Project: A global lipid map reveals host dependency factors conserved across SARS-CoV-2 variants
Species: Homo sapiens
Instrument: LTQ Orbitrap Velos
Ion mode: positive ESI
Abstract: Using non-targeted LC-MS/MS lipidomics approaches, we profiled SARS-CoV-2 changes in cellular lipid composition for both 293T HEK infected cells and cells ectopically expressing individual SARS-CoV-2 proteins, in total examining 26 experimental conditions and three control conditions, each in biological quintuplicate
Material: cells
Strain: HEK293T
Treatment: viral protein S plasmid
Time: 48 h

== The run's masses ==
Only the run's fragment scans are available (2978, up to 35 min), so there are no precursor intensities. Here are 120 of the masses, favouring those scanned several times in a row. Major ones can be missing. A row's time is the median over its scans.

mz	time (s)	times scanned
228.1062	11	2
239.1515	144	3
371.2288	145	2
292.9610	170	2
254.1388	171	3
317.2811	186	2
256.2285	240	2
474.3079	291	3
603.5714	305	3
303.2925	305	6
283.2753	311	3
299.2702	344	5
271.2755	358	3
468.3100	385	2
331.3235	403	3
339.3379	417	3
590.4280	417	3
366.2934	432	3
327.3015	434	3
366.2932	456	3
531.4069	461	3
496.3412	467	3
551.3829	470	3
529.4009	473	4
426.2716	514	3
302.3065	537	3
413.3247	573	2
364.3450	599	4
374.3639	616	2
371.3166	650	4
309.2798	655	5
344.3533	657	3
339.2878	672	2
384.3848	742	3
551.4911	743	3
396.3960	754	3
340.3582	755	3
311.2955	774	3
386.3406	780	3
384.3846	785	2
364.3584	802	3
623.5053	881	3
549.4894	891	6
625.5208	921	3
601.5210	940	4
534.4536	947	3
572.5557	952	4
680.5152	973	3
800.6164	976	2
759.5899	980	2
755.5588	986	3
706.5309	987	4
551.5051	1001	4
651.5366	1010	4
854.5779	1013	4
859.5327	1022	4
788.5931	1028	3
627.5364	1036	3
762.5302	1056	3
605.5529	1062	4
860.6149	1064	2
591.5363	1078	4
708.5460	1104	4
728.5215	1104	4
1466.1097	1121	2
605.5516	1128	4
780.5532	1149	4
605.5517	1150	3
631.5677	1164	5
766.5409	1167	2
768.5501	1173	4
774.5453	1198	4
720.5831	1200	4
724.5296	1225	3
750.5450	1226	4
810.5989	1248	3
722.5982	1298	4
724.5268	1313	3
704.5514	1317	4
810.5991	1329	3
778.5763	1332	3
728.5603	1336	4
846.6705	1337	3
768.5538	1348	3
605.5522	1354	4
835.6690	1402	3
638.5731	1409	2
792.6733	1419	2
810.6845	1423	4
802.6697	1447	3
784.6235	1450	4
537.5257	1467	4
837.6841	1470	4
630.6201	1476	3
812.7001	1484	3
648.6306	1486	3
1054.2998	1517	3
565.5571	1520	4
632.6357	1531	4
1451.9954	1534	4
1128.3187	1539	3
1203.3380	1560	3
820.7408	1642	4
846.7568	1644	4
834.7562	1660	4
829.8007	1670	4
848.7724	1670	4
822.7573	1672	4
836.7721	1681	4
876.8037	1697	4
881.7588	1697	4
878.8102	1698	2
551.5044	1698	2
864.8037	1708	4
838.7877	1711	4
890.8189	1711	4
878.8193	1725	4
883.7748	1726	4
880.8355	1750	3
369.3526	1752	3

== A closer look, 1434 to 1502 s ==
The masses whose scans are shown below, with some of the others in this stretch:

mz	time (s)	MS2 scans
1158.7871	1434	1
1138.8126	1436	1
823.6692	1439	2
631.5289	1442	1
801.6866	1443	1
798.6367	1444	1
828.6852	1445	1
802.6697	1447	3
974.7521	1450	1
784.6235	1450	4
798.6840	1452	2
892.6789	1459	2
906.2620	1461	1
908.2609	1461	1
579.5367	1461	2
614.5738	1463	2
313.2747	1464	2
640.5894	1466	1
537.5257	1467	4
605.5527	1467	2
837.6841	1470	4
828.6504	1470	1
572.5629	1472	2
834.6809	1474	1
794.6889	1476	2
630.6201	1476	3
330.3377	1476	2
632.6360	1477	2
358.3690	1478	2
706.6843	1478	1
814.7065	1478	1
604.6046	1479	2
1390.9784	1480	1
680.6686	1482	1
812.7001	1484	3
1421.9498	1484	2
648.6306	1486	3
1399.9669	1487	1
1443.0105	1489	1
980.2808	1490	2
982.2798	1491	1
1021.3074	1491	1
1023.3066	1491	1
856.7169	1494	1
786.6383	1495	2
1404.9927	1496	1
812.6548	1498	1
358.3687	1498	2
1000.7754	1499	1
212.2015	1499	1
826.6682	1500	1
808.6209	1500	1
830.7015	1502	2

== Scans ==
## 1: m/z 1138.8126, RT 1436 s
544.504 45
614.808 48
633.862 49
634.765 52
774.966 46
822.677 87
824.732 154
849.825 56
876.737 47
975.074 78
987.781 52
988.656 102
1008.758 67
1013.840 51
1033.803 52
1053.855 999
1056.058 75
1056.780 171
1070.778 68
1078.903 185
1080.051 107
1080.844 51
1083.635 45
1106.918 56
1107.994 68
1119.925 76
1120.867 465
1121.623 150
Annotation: Ion formula probably C60H114NO18+. What was isolated is the M+2 isotope of that ion.

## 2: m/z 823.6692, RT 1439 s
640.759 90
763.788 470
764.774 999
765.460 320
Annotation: Ion formula C46H93N2NaO6P+; adduct and structure open. A better scan would help confirm this. Some main peaks are unassigned, so the spectrum may be mixed.

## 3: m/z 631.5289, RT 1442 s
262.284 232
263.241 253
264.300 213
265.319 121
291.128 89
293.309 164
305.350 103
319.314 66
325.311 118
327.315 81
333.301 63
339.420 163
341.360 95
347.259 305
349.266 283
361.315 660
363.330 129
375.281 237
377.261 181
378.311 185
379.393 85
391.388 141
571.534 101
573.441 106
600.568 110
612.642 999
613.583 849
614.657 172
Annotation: Ion formula probably C38H72NaO5+. This ion alone may not settle the call.

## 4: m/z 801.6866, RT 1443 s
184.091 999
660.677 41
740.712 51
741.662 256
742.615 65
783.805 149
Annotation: Ion formula probably C46H94N2O6P+. Some main peaks are unassigned, so the spectrum may be mixed.

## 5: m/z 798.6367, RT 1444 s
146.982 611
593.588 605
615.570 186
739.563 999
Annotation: Likely the lipid PC O-36:0 (C44H90NO7P, [M+Na]+). Estimated probability 0.76.
Annotated peaks:
  146.982 = C2H5NaO4P+
  593.588 = C39H77O3+
  615.570 = C39H76NaO3+
  739.563 = C41H81NaO7P+

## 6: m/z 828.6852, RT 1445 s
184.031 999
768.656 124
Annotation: C48H95NO7P+; most likely C48H94NO7P as [M+H]+. No structure assigned. A better scan would help confirm this. Estimated probability 0.76.

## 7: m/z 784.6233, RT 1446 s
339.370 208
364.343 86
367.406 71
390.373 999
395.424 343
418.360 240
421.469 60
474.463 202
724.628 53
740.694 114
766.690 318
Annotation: Tentatively the lipid PE 40:1 (C45H88NO8P, [M+H-H2O]+). Estimated probability 0.51.
Annotated peaks:
  390.373 = C26H48NO+
  395.424 = C27H55O+

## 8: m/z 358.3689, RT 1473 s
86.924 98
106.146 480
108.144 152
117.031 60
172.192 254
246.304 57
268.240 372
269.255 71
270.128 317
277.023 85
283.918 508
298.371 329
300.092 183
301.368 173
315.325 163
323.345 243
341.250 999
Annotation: Ion formula probably C22H48NO2+.

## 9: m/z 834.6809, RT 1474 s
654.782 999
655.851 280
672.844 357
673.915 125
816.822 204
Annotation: Ion formula probably C48H93NNaO8+. This ion alone may not settle the call.

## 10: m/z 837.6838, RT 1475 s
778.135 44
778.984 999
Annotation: Ion formula C47H95N2NaO6P+; adduct and structure open. A better scan would help confirm this.

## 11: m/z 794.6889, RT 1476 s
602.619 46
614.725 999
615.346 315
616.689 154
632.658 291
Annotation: Ion formula C48H92NO7+; adduct and structure open. A better scan would help confirm this. Some main peaks are unassigned, so the spectrum may be mixed.

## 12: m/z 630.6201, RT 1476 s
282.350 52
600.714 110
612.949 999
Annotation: Ion formula C42H80NO2+; adduct and structure open. A better scan would help confirm this. Some main peaks are unassigned, so the spectrum may be mixed.

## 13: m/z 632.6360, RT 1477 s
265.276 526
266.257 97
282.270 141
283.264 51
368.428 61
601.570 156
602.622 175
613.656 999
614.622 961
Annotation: Ion formula C42H82NO2+; adduct and structure open. A better scan would help confirm this.

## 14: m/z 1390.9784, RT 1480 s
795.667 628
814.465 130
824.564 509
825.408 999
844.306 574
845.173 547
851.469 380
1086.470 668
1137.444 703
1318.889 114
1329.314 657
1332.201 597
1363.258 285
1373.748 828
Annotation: Ion formula probably C75H142NO17P2+. A better scan would help confirm this.

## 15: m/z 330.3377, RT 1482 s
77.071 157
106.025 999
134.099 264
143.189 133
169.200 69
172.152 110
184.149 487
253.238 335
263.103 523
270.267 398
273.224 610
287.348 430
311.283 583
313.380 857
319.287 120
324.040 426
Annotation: Ion formula probably C20H44NO2+. Some main peaks are unassigned, so the spectrum may be mixed.

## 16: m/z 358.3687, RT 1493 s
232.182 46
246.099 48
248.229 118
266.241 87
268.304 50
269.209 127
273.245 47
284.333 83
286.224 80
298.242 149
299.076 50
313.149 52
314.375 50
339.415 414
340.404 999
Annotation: Ion formula probably C22H48NO2+.

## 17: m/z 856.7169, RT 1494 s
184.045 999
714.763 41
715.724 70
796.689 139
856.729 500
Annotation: Ion formula probably C50H99NO7P+. A better scan would help confirm this.

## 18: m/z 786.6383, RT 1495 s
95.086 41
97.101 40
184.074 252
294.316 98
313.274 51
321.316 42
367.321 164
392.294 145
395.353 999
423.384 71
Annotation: Tentatively the lipid PE O-40:2 (C45H88NO7P, [M+H]+). Estimated probability 0.61.
Annotated peaks:
  95.086 = C7H11+
  97.101 = C7H13+
  184.074 = C5H15NO4P+
  294.316 = C20H40N+
  313.274 = C19H37O3+
  321.316 = C22H41O+
  367.321 = C23H43O3+
  392.294 = C20H43NO4P+
  395.353 = C25H47O3+
  423.384 = C27H51O3+

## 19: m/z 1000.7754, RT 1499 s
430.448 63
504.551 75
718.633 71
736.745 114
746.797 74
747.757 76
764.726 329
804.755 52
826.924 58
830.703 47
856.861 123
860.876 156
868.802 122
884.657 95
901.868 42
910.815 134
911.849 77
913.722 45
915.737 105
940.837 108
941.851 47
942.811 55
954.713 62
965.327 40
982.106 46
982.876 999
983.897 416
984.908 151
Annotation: Ion formula probably C60H107NO8P+. A better scan would help confirm this.

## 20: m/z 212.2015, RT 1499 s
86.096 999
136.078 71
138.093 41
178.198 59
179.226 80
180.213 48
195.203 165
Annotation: Ion formula probably C13H26NO+. Estimated probability 0.79.
Annotated peaks:
  86.096 = C5H12N+

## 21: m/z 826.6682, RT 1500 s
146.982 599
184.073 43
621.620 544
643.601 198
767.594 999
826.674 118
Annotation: C46H94NNaO7P+; most likely C46H94NO7P as [M+Na]+. No structure assigned. Estimated probability 0.78. Likely class: Glycerophospholipids.
Annotated peaks:
  146.982 = C2H5NaO4P+
  621.620 = C41H81O3+
  643.601 = C41H80NaO3+
  767.594 = C43H85NaO7P+
  826.674 = precursor

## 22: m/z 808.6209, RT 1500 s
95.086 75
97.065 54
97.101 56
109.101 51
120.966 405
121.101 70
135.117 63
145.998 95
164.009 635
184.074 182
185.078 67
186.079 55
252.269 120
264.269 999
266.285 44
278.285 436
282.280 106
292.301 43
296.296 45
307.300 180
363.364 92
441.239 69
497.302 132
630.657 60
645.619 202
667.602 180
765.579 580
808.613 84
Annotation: Elutes with scan 18, and the two masses fit one molecule, C45H88NO7P, as [M+H]+ there and [M+Na]+ here. From this scan alone: Ion formula probably C47H87NO7P+. A better scan would help confirm this. Estimated probability 0.76.
Annotated peaks:
  95.086 = C7H11+
  97.065 = C6H9O+
  97.101 = C7H13+
  109.101 = C8H13+
  121.101 = C9H13+
  135.117 = C10H15+
  184.074 = C5H15NO4P+
  252.269 = C17H34N+
  264.269 = C18H34N+
  266.285 = C18H36N+
  278.285 = C19H36N+
  282.280 = C18H36NO+
  292.301 = C20H38N+
  296.296 = C19H38NO+
  307.300 = C21H39O+
  363.364 = C25H47O+
  630.657 = C43H84NO+
  645.619 = C43H81O3+
  667.602 = C45H79O3+
  765.579 = C45H82O7P+

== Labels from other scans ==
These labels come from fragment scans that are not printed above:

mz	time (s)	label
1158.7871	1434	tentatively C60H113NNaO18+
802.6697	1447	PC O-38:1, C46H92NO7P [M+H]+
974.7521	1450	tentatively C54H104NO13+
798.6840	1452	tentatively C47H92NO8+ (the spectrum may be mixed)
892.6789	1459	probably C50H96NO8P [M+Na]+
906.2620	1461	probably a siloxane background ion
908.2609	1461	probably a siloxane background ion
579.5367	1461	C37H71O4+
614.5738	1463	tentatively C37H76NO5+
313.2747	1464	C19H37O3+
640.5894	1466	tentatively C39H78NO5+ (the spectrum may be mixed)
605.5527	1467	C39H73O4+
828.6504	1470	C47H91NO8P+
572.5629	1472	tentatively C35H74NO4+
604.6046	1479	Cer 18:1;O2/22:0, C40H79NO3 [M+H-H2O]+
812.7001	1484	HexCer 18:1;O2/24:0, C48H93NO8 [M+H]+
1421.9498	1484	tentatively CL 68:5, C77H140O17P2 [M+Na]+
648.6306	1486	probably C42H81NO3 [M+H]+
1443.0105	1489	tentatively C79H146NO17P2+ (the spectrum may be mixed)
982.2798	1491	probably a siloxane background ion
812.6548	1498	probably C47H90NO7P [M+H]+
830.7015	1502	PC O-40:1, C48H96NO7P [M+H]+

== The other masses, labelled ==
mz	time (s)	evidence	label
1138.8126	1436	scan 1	perhaps an isotope peak of C60H114NO18+
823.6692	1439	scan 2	probably C46H93N2NaO6P+ (the spectrum may be mixed)
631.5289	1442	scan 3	tentatively C38H72NaO5+
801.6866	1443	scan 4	tentatively C46H94N2O6P+ (the spectrum may be mixed)
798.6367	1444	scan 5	likely PC O-36:0, C44H90NO7P [M+Na]+
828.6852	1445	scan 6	probably C48H94NO7P [M+H]+
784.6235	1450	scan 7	tentatively PE 40:1, C45H88NO8P [M+H-H2O]+
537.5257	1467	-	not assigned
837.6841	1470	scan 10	probably C47H95N2NaO6P+
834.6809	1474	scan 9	tentatively C48H93NNaO8+
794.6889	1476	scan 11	probably C48H92NO7+ (the spectrum may be mixed)
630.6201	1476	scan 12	probably C42H80NO2+ (the spectrum may be mixed)
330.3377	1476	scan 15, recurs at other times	tentatively C20H44NO2+ (the spectrum may be mixed) (perhaps background, or a peak's tail)
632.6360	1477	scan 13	probably C42H82NO2+
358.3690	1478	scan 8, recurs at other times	tentatively C22H48NO2+ (perhaps background, or a peak's tail)
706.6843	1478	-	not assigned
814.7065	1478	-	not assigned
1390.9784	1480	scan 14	tentatively C75H142NO17P2+
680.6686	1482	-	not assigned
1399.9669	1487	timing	probably [M+H]+ of the molecule that gives 1421.9498 (tentatively CL 68:5)
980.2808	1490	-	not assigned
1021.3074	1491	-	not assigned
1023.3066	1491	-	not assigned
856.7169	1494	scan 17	tentatively C50H99NO7P+
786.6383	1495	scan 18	tentatively PE O-40:2, C45H88NO7P [M+H]+
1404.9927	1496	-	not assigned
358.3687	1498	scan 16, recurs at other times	tentatively C22H48NO2+ (perhaps background, or a peak's tail)
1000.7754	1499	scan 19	tentatively C60H107NO8P+
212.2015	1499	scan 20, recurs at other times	tentatively C13H26NO+ (perhaps background, or a peak's tail)
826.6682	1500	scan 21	probably C46H94NO7P [M+Na]+
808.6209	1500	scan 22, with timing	tentatively C47H87NO7P+, though it may just be [M+Na]+ of the molecule that gives 786.6383 (tentatively PE O-40:2)

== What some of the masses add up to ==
- At 1484 s, 2 masses probably come from one molecule, tentatively CL 68:5 (C77H140O17P2): 1421.9498 [M+Na]+ and 1399.9669 [M+H]+.